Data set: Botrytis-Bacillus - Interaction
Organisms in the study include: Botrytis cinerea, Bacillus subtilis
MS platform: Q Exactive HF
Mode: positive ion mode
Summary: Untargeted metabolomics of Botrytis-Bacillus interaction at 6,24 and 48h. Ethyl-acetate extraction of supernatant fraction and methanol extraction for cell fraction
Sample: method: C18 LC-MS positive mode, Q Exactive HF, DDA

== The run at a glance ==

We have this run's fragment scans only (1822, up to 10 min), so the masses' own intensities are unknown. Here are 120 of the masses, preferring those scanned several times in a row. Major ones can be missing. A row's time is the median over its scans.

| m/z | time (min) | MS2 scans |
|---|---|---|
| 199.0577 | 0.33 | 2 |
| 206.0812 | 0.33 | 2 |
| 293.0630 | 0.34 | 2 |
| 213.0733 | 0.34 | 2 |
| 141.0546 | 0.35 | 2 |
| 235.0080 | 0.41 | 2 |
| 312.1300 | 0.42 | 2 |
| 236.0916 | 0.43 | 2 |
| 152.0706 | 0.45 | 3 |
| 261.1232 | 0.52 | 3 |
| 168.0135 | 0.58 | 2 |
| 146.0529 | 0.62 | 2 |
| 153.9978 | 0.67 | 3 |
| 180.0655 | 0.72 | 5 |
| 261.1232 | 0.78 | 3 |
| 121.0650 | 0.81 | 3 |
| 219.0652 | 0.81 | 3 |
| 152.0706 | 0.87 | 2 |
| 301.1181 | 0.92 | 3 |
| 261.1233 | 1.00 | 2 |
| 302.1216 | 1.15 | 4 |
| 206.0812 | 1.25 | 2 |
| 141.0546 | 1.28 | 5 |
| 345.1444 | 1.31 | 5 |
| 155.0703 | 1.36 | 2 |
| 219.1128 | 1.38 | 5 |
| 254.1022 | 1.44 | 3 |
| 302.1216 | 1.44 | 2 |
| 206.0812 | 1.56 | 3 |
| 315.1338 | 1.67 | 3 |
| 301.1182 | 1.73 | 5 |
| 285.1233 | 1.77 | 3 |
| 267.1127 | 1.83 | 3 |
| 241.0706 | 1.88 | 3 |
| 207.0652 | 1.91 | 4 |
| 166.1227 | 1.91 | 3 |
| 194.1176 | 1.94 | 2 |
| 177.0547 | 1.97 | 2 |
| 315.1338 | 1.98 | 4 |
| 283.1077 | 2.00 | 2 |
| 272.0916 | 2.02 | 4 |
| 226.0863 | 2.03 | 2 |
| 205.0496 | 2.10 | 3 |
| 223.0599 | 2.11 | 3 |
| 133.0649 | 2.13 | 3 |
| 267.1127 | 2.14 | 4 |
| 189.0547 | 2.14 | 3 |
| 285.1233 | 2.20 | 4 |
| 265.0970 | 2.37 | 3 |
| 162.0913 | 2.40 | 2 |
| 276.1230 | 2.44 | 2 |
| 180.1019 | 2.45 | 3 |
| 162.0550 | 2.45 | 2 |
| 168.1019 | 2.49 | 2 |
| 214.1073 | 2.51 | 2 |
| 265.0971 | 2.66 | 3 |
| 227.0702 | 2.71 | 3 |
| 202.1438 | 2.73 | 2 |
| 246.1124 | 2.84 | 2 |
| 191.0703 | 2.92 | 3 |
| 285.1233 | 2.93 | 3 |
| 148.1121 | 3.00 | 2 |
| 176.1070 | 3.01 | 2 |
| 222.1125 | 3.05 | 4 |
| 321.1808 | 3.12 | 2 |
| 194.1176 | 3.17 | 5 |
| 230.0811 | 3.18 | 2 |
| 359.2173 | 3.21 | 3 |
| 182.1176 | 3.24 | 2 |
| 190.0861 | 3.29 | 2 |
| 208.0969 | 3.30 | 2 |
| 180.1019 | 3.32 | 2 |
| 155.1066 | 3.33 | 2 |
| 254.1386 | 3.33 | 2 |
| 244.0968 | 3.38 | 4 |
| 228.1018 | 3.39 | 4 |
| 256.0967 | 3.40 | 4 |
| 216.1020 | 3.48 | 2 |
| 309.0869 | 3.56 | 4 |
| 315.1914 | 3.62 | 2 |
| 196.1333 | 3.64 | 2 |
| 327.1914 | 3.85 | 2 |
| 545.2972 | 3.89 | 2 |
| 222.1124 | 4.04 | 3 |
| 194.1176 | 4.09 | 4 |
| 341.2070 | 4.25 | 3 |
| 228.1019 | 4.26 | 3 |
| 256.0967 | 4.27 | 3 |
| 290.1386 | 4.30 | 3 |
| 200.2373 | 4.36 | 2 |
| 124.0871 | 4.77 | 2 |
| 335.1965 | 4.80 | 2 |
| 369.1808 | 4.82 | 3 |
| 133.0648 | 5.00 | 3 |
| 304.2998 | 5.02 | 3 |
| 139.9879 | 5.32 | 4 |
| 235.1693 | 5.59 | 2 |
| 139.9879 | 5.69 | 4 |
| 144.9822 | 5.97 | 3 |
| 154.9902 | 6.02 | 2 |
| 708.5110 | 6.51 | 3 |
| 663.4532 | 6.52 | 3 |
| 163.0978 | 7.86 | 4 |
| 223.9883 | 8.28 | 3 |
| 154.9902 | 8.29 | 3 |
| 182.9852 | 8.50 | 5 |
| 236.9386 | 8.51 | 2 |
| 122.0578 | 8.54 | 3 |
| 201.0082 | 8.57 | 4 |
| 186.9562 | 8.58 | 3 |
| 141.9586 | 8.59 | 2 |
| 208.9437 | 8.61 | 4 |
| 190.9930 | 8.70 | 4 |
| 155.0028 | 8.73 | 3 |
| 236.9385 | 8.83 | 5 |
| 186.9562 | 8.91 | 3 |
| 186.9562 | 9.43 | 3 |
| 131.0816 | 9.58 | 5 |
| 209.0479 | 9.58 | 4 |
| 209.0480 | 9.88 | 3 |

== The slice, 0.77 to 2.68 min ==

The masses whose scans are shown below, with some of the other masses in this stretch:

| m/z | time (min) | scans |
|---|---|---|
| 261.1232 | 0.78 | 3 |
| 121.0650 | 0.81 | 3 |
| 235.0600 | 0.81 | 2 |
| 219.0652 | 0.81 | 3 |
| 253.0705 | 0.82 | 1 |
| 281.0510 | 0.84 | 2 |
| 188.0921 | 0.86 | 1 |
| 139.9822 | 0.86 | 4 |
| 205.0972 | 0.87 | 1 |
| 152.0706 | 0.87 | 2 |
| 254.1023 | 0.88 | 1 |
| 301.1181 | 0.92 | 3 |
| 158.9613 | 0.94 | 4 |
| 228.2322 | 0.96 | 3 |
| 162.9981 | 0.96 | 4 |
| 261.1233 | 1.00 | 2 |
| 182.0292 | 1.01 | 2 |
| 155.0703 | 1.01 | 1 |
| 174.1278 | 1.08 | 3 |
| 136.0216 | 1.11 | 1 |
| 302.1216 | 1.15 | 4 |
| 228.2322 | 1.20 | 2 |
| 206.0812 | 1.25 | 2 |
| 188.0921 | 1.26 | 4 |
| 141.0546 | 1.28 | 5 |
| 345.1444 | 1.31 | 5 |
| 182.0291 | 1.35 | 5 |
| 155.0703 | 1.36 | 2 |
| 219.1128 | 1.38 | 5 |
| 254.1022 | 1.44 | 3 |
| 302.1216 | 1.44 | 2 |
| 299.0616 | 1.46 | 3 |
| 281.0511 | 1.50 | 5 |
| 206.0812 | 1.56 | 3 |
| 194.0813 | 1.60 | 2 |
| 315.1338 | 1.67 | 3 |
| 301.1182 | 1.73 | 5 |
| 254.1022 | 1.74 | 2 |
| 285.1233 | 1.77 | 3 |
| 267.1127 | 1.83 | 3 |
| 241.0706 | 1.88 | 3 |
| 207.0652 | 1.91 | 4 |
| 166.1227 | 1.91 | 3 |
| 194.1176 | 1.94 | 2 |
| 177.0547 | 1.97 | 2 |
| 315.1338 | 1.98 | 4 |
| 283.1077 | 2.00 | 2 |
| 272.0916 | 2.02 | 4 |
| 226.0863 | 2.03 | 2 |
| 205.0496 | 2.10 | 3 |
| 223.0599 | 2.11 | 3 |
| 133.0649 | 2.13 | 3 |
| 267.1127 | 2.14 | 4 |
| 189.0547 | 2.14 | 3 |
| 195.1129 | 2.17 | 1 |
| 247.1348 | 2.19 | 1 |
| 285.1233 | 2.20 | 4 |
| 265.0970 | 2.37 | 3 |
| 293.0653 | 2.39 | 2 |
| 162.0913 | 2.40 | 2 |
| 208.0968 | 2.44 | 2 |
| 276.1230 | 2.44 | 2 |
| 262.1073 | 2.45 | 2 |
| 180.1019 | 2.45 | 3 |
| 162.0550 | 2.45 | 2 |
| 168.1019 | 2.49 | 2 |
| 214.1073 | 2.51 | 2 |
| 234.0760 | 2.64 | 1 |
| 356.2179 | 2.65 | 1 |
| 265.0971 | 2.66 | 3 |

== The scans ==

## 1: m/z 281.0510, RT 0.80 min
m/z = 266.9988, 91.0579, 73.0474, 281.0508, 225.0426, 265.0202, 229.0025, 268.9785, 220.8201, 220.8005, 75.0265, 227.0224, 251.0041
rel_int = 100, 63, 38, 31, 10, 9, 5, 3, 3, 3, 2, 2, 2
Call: Reads as siloxane background ion. Confidence 0.95.

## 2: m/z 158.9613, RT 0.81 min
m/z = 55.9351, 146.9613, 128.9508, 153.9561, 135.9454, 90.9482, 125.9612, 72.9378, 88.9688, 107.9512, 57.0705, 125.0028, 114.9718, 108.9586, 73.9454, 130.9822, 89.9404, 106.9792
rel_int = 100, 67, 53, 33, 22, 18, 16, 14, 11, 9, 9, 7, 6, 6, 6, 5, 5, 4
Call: Reads as salt cluster ion. Confidence 0.80.

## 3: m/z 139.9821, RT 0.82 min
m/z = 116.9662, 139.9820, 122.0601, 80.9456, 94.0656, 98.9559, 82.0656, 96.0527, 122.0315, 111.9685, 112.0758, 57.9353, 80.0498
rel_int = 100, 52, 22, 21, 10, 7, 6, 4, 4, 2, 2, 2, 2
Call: Reads as inorganic or metal-containing ion. Confidence 0.80.

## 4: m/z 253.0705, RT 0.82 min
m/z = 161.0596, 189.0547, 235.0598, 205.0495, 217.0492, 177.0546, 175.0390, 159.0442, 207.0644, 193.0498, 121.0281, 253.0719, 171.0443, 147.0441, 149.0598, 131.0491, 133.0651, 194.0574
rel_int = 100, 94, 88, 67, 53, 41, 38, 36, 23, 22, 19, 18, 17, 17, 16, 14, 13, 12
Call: Mass differences fit H2O to 235.0598, 2 H2O to 217.0492, CH2O2 to 207.0644, CH2O2 + H2O to 189.0547. Likely formula C12H12O6 ([M+H]+, ion C12H13O6+). Confidence 0.86.

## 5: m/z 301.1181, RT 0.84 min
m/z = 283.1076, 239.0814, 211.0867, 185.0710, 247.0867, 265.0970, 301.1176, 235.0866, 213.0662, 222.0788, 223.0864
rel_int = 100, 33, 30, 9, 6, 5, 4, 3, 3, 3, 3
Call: Mass differences fit H2O to 283.1076. [M+H]+ of C16H16N2O4; best candidate, uncertain: 3,4,5-trihydroxy-1-(9H-pyrido[3,4-b]indol-1-yl)pentan-1-one, O=C(CC(O)C(O)CO)c1nccc2c1[nH]c1ccccc12. Confidence 0.64. Class: Harmala alkaloids.
Structure candidates for C16H16N2O4 [M+H]+, most likely first: 3,4,5-trihydroxy-1-(9H-pyrido[3,4-b]indol-1-yl)pentan-1-one, O=C(CC(O)C(O)CO)c1nccc2c1[nH]c1ccccc12, p=0.64; 3,4,5-trihydroxy-2-(9H-pyrido[3,4-b]indol-1-yl)pentanal, O=CC(c1nccc2c1[nH]c1ccccc12)C(O)C(O)CO, p=0.03; something else, p=0.33

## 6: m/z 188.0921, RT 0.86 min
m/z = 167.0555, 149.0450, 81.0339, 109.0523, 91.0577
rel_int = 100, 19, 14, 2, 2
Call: Reads as siloxane background ion. Confidence 0.95.

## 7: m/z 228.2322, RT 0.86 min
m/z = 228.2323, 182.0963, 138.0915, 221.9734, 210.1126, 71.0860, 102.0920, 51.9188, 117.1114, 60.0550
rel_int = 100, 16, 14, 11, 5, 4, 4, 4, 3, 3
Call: Best ion formula, uncertain: C14H30NO+. A better scan would help confirm this.

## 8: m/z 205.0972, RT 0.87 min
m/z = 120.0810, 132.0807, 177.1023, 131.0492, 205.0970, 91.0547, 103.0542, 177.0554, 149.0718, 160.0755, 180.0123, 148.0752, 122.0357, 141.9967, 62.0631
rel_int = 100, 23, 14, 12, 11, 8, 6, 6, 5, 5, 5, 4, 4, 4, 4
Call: Mass differences fit CO to 177.1023. [M+H]+ of C11H12N2O2; a weak lead is O=C1CNC(=O)C(Cc2ccccc2)N1 or something close to it. Confidence 0.57. Class: Carboxylic acids and derivatives.

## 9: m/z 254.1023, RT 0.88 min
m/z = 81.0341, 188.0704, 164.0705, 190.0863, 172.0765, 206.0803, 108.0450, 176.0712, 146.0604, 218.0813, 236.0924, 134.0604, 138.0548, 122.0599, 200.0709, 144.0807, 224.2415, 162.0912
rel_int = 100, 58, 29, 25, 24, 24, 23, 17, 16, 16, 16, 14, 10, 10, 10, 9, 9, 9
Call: Mass differences fit H2O to 236.0924, 2 H2O to 218.0813, CH2O2 + H2O to 190.0863, C6H10O4 to 108.0450. Likely formula C12H15NO5 ([M+H]+, ion C12H16NO5+). Confidence 0.71.
Structure candidates for C12H15NO5 [M+H]+, most likely first: O=Cc1ccc2n1CC1(CC(O)C(CO)O1)OC2, p=0.27; O=Cc1ccc2n1CC1(CC(O)C(O)CO1)OC2, p=0.15; O=Cc1ccc2n1CC1(CC2)OC(O)C(CO)O1, p=0.05; something else, p=0.53

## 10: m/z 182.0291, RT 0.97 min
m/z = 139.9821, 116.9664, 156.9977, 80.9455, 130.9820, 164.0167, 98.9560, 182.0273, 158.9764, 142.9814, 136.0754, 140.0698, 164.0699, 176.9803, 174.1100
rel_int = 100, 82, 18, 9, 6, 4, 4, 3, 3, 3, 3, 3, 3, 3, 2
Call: Reads as inorganic or metal-containing ion. Confidence 0.80.

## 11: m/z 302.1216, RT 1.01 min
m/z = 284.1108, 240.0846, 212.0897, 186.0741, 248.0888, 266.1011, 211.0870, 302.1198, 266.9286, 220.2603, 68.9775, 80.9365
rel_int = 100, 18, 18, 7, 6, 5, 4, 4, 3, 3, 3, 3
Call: Mass differences fit H2O to 284.1108. Composition C16H17N2O4+; not identified further. What was isolated is the M+1 isotope of that ion.

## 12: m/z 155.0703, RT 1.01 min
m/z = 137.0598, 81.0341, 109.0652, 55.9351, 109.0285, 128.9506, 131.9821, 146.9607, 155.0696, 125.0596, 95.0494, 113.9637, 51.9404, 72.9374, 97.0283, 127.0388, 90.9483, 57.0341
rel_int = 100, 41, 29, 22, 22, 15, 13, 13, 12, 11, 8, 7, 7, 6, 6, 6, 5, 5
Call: Mass differences fit H2O to 137.0598, CH2O to 125.0596, CH2O2 to 109.0652, C2H6O to 109.0285. Likely formula C8H10O3 ([M+H]+, ion C8H11O3+). Confidence 0.88.

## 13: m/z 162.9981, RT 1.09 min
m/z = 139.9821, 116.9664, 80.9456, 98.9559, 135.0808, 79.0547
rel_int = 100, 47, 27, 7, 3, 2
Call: Reads as inorganic or metal-containing ion. Confidence 0.80.

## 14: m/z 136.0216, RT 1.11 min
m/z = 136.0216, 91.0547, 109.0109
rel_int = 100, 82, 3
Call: Best ion formula, uncertain: C7H6NS+.

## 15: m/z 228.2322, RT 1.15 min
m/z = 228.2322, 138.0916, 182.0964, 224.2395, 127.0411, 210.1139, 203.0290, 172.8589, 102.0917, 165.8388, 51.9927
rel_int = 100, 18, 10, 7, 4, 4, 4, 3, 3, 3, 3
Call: Best ion formula, uncertain: C14H30NO+. A better scan would help confirm this.

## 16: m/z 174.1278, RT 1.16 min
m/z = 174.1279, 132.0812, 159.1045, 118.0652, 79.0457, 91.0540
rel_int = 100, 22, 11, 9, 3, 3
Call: Mass differences fit C3H6 to 132.0812, C4H8 to 118.0652. Fragment formulas: 132.0812 C9H10N+, 118.0652 C8H8N+, 91.0540 C7H7+. [M+H]+ of C12H15N; a weak lead is 2,2,4-Trimethyl-1,2-dihydroquinoline, CC1=CC(C)(C)Nc2ccccc21 or something close to it. Confidence 0.54.
Structure candidates for C12H15N [M+H]+, most likely first: 2,2,4-Trimethyl-1,2-dihydroquinoline, CC1=CC(C)(C)Nc2ccccc21, p=0.33; something else, p=0.67

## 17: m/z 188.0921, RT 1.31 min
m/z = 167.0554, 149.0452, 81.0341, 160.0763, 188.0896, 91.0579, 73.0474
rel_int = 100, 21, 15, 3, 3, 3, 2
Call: Reads as siloxane background ion. Confidence 0.95.

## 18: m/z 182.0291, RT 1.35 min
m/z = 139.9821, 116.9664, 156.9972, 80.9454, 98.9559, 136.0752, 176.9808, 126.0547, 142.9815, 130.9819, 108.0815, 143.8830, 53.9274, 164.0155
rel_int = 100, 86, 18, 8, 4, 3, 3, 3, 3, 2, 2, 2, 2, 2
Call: Reads as inorganic or metal-containing ion. Confidence 0.80.

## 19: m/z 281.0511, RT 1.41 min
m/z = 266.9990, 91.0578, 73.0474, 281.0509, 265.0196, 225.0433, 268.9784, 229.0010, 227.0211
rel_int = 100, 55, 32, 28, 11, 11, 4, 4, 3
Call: Reads as siloxane background ion. Confidence 0.95.

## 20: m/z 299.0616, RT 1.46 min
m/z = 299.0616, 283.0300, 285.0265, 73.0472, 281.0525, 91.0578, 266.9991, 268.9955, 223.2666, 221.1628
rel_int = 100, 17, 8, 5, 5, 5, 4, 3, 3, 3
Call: Reads as metal adduct ion. Confidence 0.52.

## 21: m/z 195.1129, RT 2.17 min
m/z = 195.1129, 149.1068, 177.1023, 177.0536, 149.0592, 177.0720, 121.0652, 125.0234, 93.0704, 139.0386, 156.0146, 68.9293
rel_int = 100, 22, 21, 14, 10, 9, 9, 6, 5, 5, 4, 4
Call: Mass differences fit H2O to 177.1023, CH2O2 to 149.1068. Composition C10H15N2O2+; not identified further. A better scan would help confirm this. Confidence 0.98.

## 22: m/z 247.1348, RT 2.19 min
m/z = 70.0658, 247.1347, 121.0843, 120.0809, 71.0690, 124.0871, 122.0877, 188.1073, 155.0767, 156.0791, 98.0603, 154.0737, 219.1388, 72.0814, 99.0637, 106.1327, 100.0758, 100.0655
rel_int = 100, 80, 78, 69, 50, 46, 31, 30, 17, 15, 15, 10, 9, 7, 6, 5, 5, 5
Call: Low-mass fragments fit 124.0871 C6H10N3+.

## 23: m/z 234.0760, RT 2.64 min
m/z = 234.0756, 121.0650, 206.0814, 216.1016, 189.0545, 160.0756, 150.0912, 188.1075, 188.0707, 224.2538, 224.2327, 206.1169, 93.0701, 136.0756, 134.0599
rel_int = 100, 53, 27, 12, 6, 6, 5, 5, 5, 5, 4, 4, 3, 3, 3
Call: Composition C12H12NO4+; not identified further. Confidence 0.99.

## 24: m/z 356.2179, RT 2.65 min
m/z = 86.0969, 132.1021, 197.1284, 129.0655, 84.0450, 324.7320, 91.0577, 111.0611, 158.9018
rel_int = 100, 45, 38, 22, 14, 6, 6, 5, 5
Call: Composition C17H30N3O5+; not identified further. Confidence 1.00.

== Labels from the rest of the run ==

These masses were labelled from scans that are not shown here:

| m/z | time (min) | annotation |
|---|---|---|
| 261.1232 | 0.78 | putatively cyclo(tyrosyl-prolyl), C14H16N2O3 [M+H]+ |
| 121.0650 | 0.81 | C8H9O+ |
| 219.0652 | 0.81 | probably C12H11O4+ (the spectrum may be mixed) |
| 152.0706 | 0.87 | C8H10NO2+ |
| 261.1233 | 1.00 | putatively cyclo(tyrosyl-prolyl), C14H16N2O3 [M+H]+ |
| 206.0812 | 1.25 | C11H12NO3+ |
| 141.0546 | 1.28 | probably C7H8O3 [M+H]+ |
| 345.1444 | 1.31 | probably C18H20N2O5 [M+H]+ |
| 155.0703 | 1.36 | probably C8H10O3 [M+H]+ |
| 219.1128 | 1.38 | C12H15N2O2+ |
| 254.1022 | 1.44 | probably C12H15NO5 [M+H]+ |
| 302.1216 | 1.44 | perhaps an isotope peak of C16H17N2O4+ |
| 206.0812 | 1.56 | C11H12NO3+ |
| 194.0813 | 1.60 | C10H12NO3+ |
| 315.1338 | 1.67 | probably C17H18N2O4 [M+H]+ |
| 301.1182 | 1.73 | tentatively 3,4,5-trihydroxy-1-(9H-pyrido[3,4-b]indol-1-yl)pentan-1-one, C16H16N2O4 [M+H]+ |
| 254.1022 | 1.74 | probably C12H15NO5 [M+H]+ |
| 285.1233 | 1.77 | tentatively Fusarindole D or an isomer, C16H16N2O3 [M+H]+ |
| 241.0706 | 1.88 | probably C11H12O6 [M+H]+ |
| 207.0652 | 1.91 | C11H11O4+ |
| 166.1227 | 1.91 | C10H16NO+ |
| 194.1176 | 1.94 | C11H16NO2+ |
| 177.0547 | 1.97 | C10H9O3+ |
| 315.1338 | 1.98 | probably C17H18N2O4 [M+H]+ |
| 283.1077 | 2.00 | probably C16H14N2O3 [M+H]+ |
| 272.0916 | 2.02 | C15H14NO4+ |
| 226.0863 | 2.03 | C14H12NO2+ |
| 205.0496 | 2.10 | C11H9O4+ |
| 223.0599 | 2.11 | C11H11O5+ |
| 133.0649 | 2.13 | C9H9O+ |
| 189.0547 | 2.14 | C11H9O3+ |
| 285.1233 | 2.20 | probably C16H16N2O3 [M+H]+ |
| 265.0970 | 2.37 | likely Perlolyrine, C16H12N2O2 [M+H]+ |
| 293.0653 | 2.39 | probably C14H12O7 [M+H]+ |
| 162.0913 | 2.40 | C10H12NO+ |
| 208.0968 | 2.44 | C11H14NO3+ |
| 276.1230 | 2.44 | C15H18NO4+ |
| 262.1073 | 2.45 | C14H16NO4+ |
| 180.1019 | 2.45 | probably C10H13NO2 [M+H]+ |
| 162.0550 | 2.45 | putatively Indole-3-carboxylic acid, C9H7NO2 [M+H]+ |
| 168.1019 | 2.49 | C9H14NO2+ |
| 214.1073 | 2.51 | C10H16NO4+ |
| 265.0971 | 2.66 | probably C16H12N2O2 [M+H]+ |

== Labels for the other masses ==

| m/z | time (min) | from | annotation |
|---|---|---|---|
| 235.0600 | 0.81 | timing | probably [M+H-H2O]+ of the molecule that gives 253.0705 (C12H12O6) |
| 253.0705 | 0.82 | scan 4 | probably C12H12O6 [M+H]+ |
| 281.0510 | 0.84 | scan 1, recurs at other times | probably a siloxane background ion (perhaps background, or a peak's tail) |
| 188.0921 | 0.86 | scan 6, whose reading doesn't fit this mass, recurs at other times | unlabelled (perhaps background, or a peak's tail) |
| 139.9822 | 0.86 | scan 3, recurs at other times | probably an inorganic or metal-containing ion (perhaps background, or a peak's tail) |
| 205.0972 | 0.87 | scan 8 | tentatively O=C1CNC(=O)C(Cc2ccccc2)N1 or an isomer, C11H12N2O2 [M+H]+ |
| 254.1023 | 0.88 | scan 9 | probably C12H15NO5 [M+H]+ |
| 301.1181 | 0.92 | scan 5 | tentatively 3,4,5-trihydroxy-1-(9H-pyrido[3,4-b]indol-1-yl)pentan-1-one, C16H16N2O4 [M+H]+ |
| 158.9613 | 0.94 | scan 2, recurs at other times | probably a salt cluster ion (perhaps background, or a peak's tail) |
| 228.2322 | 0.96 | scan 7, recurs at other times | tentatively C14H30NO+ (perhaps background, or a peak's tail) |
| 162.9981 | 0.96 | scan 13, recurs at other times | probably an inorganic or metal-containing ion (perhaps background, or a peak's tail) |
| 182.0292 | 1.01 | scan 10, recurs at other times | probably an inorganic or metal-containing ion (perhaps background, or a peak's tail) |
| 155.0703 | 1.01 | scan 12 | probably C8H10O3 [M+H]+ |
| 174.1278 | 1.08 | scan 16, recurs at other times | tentatively 2,2,4-Trimethyl-1,2-dihydroquinoline or an isomer, C12H15N [M+H]+, usually a lab contaminant (perhaps background, or a peak's tail) |
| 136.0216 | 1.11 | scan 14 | tentatively C7H6NS+ |
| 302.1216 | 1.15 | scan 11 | perhaps an isotope peak of C16H17N2O4+ |
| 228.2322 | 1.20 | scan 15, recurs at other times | tentatively C14H30NO+ (perhaps background, or a peak's tail) |
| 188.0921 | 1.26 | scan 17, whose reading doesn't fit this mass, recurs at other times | unlabelled (perhaps background, or a peak's tail) |
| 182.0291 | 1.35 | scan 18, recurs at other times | probably an inorganic or metal-containing ion (perhaps background, or a peak's tail) |
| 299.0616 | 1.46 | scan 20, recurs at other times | probably a metal adduct ion (perhaps background, or a peak's tail) |
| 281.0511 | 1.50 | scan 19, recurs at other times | probably a siloxane background ion (perhaps background, or a peak's tail) |
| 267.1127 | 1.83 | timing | probably [M+H-H2O]+ of the molecule that gives 285.1233 (tentatively Fusarindole D or an isomer) |
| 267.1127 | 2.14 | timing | probably [M+H-H2O]+ of the molecule that gives 285.1233 (C16H16N2O3) |
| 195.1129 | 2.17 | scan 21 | probably C10H15N2O2+ |
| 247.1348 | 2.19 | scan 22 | unlabelled |
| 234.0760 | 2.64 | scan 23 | C12H12NO4+ |
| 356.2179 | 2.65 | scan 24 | C17H30N3O5+ |

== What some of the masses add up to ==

- At 0.82 min, 2 masses probably come from one molecule, C12H12O6: 253.0705 [M+H]+ and 235.0600 [M+H-H2O]+.
- At 1.77 min, 2 masses probably come from one molecule, tentatively Fusarindole D or an isomer (C16H16N2O3): 285.1233 [M+H]+ and 267.1127 [M+H-H2O]+.
- At 2.20 min, 2 masses probably come from one molecule, C16H16N2O3: 285.1233 [M+H]+ and 267.1127 [M+H-H2O]+.